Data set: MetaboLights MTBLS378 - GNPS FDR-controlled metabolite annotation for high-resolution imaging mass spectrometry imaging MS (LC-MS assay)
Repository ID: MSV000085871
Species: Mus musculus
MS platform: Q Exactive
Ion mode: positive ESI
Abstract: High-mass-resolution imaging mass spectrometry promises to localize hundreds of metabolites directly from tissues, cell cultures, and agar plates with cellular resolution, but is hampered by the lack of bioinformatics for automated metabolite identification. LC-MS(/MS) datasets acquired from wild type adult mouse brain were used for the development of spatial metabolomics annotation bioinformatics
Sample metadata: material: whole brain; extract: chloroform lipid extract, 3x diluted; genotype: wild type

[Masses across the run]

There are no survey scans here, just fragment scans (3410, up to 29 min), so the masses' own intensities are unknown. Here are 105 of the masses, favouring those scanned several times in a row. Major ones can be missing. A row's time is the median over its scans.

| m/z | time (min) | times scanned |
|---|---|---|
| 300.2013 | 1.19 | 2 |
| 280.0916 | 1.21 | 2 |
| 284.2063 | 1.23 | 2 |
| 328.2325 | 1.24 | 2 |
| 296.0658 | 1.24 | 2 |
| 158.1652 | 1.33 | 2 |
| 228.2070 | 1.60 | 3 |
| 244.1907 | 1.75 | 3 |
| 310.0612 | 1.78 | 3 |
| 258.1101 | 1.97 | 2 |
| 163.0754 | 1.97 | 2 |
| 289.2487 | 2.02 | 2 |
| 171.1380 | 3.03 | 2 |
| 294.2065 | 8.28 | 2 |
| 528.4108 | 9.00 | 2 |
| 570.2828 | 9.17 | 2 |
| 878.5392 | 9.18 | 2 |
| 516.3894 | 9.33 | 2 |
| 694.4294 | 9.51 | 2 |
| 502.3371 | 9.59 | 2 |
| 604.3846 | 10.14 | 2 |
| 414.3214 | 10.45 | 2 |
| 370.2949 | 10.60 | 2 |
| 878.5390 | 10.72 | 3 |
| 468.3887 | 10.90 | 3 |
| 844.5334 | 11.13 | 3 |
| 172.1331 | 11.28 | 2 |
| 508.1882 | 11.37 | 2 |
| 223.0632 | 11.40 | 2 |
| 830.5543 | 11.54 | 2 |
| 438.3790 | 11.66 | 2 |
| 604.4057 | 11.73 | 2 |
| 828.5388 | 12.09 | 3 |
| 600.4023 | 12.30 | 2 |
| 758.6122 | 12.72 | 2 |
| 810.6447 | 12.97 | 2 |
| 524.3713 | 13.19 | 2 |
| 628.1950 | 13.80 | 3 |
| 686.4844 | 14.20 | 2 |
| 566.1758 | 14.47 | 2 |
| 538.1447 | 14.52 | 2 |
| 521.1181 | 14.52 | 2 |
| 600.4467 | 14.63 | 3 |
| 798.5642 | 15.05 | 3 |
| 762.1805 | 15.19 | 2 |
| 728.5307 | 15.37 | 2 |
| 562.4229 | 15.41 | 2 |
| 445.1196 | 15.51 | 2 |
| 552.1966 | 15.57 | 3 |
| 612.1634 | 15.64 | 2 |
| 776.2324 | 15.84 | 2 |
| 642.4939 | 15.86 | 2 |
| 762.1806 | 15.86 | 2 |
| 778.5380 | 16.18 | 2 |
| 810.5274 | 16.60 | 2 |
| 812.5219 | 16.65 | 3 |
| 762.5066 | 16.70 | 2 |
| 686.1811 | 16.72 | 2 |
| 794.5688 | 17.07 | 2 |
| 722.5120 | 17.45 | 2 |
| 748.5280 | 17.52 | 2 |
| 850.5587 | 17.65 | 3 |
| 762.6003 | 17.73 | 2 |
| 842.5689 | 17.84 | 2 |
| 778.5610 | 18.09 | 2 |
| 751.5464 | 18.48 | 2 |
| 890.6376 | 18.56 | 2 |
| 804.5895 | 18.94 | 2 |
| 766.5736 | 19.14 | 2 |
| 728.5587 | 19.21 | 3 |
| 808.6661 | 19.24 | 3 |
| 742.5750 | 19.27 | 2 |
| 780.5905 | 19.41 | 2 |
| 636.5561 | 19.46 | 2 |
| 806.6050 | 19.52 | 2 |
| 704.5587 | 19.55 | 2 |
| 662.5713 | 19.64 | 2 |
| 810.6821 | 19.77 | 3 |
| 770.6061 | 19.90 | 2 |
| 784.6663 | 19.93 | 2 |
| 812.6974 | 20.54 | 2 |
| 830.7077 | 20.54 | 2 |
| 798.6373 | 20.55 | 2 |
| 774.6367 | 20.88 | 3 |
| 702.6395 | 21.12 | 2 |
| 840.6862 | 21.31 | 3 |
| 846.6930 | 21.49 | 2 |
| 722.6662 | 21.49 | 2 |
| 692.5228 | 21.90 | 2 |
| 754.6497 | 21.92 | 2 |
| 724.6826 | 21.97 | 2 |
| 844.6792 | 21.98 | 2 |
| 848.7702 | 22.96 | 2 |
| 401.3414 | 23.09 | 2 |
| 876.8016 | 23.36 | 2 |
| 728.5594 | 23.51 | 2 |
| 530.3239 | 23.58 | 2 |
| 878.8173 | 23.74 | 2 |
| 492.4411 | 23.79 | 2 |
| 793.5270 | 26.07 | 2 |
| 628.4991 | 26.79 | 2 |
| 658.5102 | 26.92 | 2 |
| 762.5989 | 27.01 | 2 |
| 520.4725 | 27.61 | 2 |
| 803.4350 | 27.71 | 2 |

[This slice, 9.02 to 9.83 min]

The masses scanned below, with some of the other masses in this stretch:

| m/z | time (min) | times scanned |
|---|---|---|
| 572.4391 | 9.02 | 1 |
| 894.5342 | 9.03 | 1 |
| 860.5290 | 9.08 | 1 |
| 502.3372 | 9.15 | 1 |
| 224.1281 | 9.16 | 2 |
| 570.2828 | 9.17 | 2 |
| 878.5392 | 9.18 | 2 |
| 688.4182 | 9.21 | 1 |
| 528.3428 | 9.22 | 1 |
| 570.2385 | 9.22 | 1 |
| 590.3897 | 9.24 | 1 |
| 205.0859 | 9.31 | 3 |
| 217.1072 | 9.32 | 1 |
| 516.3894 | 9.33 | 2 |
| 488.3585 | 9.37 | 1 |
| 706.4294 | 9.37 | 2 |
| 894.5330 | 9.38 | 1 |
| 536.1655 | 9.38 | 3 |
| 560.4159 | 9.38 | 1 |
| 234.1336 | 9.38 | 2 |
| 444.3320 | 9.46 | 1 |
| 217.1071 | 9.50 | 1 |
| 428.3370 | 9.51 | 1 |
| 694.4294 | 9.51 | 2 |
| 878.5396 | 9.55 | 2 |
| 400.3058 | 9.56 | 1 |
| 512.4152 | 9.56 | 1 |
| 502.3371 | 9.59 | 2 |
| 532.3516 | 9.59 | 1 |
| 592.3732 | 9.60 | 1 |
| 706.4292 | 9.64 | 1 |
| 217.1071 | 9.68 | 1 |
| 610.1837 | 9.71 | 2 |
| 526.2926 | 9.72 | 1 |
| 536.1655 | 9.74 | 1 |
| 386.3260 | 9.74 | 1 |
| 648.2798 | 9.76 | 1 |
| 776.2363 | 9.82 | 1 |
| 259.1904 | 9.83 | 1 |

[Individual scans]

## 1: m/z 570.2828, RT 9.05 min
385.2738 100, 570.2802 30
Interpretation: Best ion formula, uncertain: C28H45NO9P+.

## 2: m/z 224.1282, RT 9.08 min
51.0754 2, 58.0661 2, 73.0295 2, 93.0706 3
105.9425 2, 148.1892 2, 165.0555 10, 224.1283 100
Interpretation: Best ion formula, uncertain: C12H18NO3+.
Assigned peaks: 58.0661: C3H8N+ loss of C9H10O3 | 73.0295: C3H5O2+ loss of C9H13NO | 93.0706: C7H9+ loss of C5H9NO3 | 165.0555: C9H9O3+ loss of C3H9N | 224.1283: C12H18NO3+ (precursor)

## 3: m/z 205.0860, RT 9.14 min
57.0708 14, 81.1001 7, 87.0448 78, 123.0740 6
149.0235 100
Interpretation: [M+H-H2O]+ of C12H14O4; probably Monobutyl phthalate, CCCCOC(=O)c1ccccc1C(=O)O or a near isomer.
Structure candidates for C12H14O4 [M+H-H2O]+, most likely first: 37% Monobutyl phthalate, CCCCOC(=O)c1ccccc1C(=O)O | 63% none of these
Assigned peaks: 57.0708: C4H9+ loss of C8H4O3 | 87.0448: C4H7O2+ loss of C8H6O | 149.0235: C8H5O3+ loss of C4H8

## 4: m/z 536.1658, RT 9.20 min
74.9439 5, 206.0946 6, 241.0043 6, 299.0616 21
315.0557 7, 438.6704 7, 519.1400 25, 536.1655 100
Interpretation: Likely siloxane background ion. This scan alone may not settle the call.

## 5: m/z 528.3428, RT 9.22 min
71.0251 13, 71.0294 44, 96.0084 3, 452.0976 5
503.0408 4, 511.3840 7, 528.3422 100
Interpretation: Ion formula C26H52NNaO6P+; adduct and structure open. Another ion of the same compound would help confirm this.

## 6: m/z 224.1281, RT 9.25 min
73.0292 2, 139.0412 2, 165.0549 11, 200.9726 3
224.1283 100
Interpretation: Best ion formula, uncertain: C12H18NO3+.
Assigned peaks: 73.0292: C3H5O2+ loss of C9H13NO | 165.0549: C9H9O3+ loss of C3H9N | 224.1283: C12H18NO3+ (precursor)

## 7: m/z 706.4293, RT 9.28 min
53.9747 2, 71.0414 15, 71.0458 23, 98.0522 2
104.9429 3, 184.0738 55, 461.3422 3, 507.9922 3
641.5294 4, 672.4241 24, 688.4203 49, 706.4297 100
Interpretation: Best ion formula, uncertain: C35H65NO11P+.
Assigned peaks: 184.0738: C5H15NO4P+ | 688.4203: C35H63NO10P+ loss of H2O | 706.4297: C35H65NO11P+ (precursor)

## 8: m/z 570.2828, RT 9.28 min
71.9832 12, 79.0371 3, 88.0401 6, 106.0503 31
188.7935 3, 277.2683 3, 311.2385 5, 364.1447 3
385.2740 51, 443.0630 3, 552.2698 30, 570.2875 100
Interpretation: Tentatively the lipid LPS 22:6 (C28H44NO9P, [M+H]+).
Assigned peaks: 88.0401: C3H6NO2+ | 106.0503: C3H8NO3+ | 311.2385: C22H31O+ | 552.2698: C28H43NO8P+ loss of H2O | 570.2875: C28H45NO9P+ (precursor)

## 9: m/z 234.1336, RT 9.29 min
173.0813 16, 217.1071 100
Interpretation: Best ion formula, uncertain: C10H20NO5+.
Structure candidates for C10H16O5 [M+NH4]+, most likely first: 29% Lactone G (AA-DEG), O=C1CCCCC(=O)OCCOCCO1 | 71% none of these
Assigned peaks: 173.0813: C8H13O4+ loss of C2H7NO | 217.1071: C10H17O5+ loss of NH3

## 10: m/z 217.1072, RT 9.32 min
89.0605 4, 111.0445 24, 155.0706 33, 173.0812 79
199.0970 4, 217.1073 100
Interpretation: [M+H]+ of C10H16O5; a weak lead is Lactone G (AA-DEG), O=C1CCCCC(=O)OCCOCCO1 or something close to it.
Structure candidates, most likely first: 32% Lactone G (AA-DEG), O=C1CCCCC(=O)OCCOCCO1 as [M+H]+ | 7% bis(2-hydroxyethyl) hexanedioate, O=C(CCCCC(=O)OCCO)OCCO as [M+H-H2O]+ | 6% 6-[2-(2-hydroxyethoxy)ethoxy]-6-oxohexanoic acid, O=C(O)CCCCC(=O)OCCOCCO as [M+H-H2O]+ | 55% none of these
Assigned peaks: 89.0605: C4H9O2+ loss of C6H8O3 | 111.0445: C6H7O2+ loss of C4H10O3 | 155.0706: C8H11O3+ loss of C2H6O2 | 173.0812: C8H13O4+ loss of C2H4O | 199.0970: C10H15O4+ loss of H2O | 217.1073: C10H17O5+ (precursor)

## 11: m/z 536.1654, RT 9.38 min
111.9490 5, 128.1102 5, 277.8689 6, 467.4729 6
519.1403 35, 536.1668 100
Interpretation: Likely siloxane background ion. This scan alone may not settle the call.

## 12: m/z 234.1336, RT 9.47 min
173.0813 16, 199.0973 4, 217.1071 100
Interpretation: Lactone G (AA-DEG), O=C1CCCCC(=O)OCCOCCO1 or a close isomer (C10H16O5, [M+NH4]+).
Structure candidates for C10H16O5 [M+NH4]+, most likely first: 46% Lactone G (AA-DEG), O=C1CCCCC(=O)OCCOCCO1 | 54% none of these
Assigned peaks: 173.0813: C8H13O4+ loss of C2H7NO | 199.0973: C10H15O4+ loss of H2O + NH3 | 217.1071: C10H17O5+ loss of NH3

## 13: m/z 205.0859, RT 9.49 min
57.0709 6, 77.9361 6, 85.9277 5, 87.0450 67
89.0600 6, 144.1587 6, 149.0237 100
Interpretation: Ion formula C12H13O3+; adduct and structure open.
Assigned peaks: 57.0709: C4H9+ loss of C8H4O3 | 87.0450: C4H7O2+ loss of C8H6O | 149.0237: C8H5O3+ loss of C4H8

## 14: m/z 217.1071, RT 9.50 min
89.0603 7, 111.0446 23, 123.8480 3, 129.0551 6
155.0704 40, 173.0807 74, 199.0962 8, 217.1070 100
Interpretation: [M+H]+ of C10H16O5; a weak lead is Lactone G (AA-DEG), O=C1CCCCC(=O)OCCOCCO1 or something close to it.
Structure candidates, most likely first: 32% Lactone G (AA-DEG), O=C1CCCCC(=O)OCCOCCO1 as [M+H]+ | 7% bis(2-hydroxyethyl) hexanedioate, O=C(CCCCC(=O)OCCO)OCCO as [M+H-H2O]+ | 6% 6-[2-(2-hydroxyethoxy)ethoxy]-6-oxohexanoic acid, O=C(O)CCCCC(=O)OCCOCCO as [M+H-H2O]+ | 55% none of these
Assigned peaks: 89.0603: C4H9O2+ loss of C6H8O3 | 111.0446: C6H7O2+ loss of C4H10O3 | 129.0551: C6H9O3+ loss of C4H8O2 | 155.0704: C8H11O3+ loss of C2H6O2 | 173.0807: C8H13O4+ loss of C2H4O | 199.0962: C10H15O4+ loss of H2O | 217.1070: C10H17O5+ (precursor)

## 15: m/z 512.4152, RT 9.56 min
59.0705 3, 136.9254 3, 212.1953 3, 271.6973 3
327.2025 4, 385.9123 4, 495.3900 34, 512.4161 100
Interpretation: [M+NH4]+ of C26H54O8; a weak lead is Dodecylheptaglycol, CCCCCCCCCCCCOCCOCCOCCOCCOCCOCCOCCO or something close to it. Class: Organooxygen compounds. This scan alone may not settle the call.
Assigned peaks: 327.2025: C14H31O8+ loss of C12H27N | 495.3900: C26H55O8+ loss of NH3 | 512.4161: C26H58NO8+ (precursor)

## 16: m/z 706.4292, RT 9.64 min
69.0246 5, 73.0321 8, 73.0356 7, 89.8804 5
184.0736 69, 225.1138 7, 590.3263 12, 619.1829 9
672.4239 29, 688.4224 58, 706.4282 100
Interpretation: Best ion formula, uncertain: C35H65NO11P+.
Assigned peaks: 184.0736: C5H15NO4P+ | 225.1138: C12H17O4+ | 590.3263: C32H49NO7P+ | 688.4224: C35H63NO10P+ loss of H2O | 706.4282: C35H65NO11P+ (precursor)

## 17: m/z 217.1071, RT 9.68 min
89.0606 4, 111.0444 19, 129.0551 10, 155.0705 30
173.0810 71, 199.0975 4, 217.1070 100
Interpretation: [M+H]+ of C10H16O5; a weak lead is Lactone G (AA-DEG), O=C1CCCCC(=O)OCCOCCO1 or something close to it.
Structure candidates, most likely first: 32% Lactone G (AA-DEG), O=C1CCCCC(=O)OCCOCCO1 as [M+H]+ | 7% bis(2-hydroxyethyl) hexanedioate, O=C(CCCCC(=O)OCCO)OCCO as [M+H-H2O]+ | 6% 6-[2-(2-hydroxyethoxy)ethoxy]-6-oxohexanoic acid, O=C(O)CCCCC(=O)OCCOCCO as [M+H-H2O]+ | 55% none of these
Assigned peaks: 89.0606: C4H9O2+ loss of C6H8O3 | 111.0444: C6H7O2+ loss of C4H10O3 | 129.0551: C6H9O3+ loss of C4H8O2 | 155.0705: C8H11O3+ loss of C2H6O2 | 173.0810: C8H13O4+ loss of C2H4O | 199.0975: C10H15O4+ loss of H2O | 217.1070: C10H17O5+ (precursor)

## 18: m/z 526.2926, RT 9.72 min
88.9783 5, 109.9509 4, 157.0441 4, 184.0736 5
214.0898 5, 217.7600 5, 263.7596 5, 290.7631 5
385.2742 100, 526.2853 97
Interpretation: Precursor ion composition C27H45NO7P+; no structure assigned.
Assigned peaks: 184.0736: C5H15NO4P+ | 385.2742: C25H37O3+ loss of C2H8NO4P

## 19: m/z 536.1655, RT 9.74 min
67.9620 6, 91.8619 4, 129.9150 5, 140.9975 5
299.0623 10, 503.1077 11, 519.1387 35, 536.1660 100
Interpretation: Likely siloxane background ion. This scan alone may not settle the call.

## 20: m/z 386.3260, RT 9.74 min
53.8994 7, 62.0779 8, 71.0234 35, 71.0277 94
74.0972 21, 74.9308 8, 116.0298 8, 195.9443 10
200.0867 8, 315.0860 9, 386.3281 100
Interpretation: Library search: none. Formula: undetermined. Small ions: 74.0972 C4H12N+, 71.0234 C2H3N2O+.

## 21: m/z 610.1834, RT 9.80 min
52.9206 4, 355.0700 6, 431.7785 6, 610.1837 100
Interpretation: Likely siloxane background ion. This scan alone may not settle the call.

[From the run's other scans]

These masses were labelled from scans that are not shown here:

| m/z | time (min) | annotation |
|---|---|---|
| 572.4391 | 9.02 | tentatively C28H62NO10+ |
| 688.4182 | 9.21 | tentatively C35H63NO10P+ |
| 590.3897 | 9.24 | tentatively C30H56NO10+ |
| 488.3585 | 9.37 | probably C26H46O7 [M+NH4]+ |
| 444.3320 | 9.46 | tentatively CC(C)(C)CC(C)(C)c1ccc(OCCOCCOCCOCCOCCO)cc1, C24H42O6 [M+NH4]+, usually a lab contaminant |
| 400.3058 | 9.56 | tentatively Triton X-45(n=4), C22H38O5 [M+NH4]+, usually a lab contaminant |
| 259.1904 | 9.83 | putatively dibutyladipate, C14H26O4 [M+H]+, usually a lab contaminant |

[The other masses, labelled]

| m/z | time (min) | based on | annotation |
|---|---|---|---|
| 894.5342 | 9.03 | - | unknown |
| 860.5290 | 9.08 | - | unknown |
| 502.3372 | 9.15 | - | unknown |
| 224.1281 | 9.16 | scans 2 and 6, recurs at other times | tentatively C12H18NO3+ (perhaps background, or a peak's tail) |
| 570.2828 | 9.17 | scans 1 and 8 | tentatively LPS 22:6, C28H44NO9P [M+H]+ |
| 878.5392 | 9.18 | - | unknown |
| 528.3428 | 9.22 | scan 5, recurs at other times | probably C26H52NNaO6P+ (perhaps background, or a peak's tail) |
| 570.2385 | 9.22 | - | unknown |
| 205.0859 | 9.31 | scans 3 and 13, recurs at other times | likely Monobutyl phthalate or an isomer, C12H14O4 [M+H-H2O]+, usually a lab contaminant (perhaps background, or a peak's tail) |
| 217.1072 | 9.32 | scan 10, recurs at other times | tentatively Lactone G (AA-DEG) or an isomer, C10H16O5 [M+H]+, usually a lab contaminant (perhaps background, or a peak's tail) |
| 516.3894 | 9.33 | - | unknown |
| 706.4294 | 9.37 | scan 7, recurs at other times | tentatively C35H65NO11P+ (perhaps background, or a peak's tail) |
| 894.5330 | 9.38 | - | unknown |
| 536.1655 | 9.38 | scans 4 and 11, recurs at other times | probably a siloxane background ion (perhaps background, or a peak's tail) |
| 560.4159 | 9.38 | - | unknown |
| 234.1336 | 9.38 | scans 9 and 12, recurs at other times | Lactone G (AA-DEG) or an isomer, C10H16O5 [M+NH4]+, usually a lab contaminant (perhaps background, or a peak's tail) |
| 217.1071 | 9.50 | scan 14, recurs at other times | tentatively Lactone G (AA-DEG) or an isomer, C10H16O5 [M+H]+, usually a lab contaminant (perhaps background, or a peak's tail) |
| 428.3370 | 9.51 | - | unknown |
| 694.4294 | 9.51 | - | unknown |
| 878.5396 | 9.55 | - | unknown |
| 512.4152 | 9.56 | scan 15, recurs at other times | tentatively Dodecylheptaglycol or an isomer, C26H54O8 [M+NH4]+, usually a lab contaminant (perhaps background, or a peak's tail) |
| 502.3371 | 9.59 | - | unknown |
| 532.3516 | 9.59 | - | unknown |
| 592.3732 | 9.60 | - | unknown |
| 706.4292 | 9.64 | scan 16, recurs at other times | tentatively C35H65NO11P+ (perhaps background, or a peak's tail) |
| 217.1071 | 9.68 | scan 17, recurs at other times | tentatively Lactone G (AA-DEG) or an isomer, C10H16O5 [M+H]+, usually a lab contaminant (perhaps background, or a peak's tail) |
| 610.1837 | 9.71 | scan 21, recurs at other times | probably a siloxane background ion (perhaps background, or a peak's tail) |
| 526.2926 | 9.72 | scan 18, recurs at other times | C27H45NO7P+ (perhaps background, or a peak's tail) |
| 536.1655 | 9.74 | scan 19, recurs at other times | probably a siloxane background ion (perhaps background, or a peak's tail) |
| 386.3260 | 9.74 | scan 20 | unknown |
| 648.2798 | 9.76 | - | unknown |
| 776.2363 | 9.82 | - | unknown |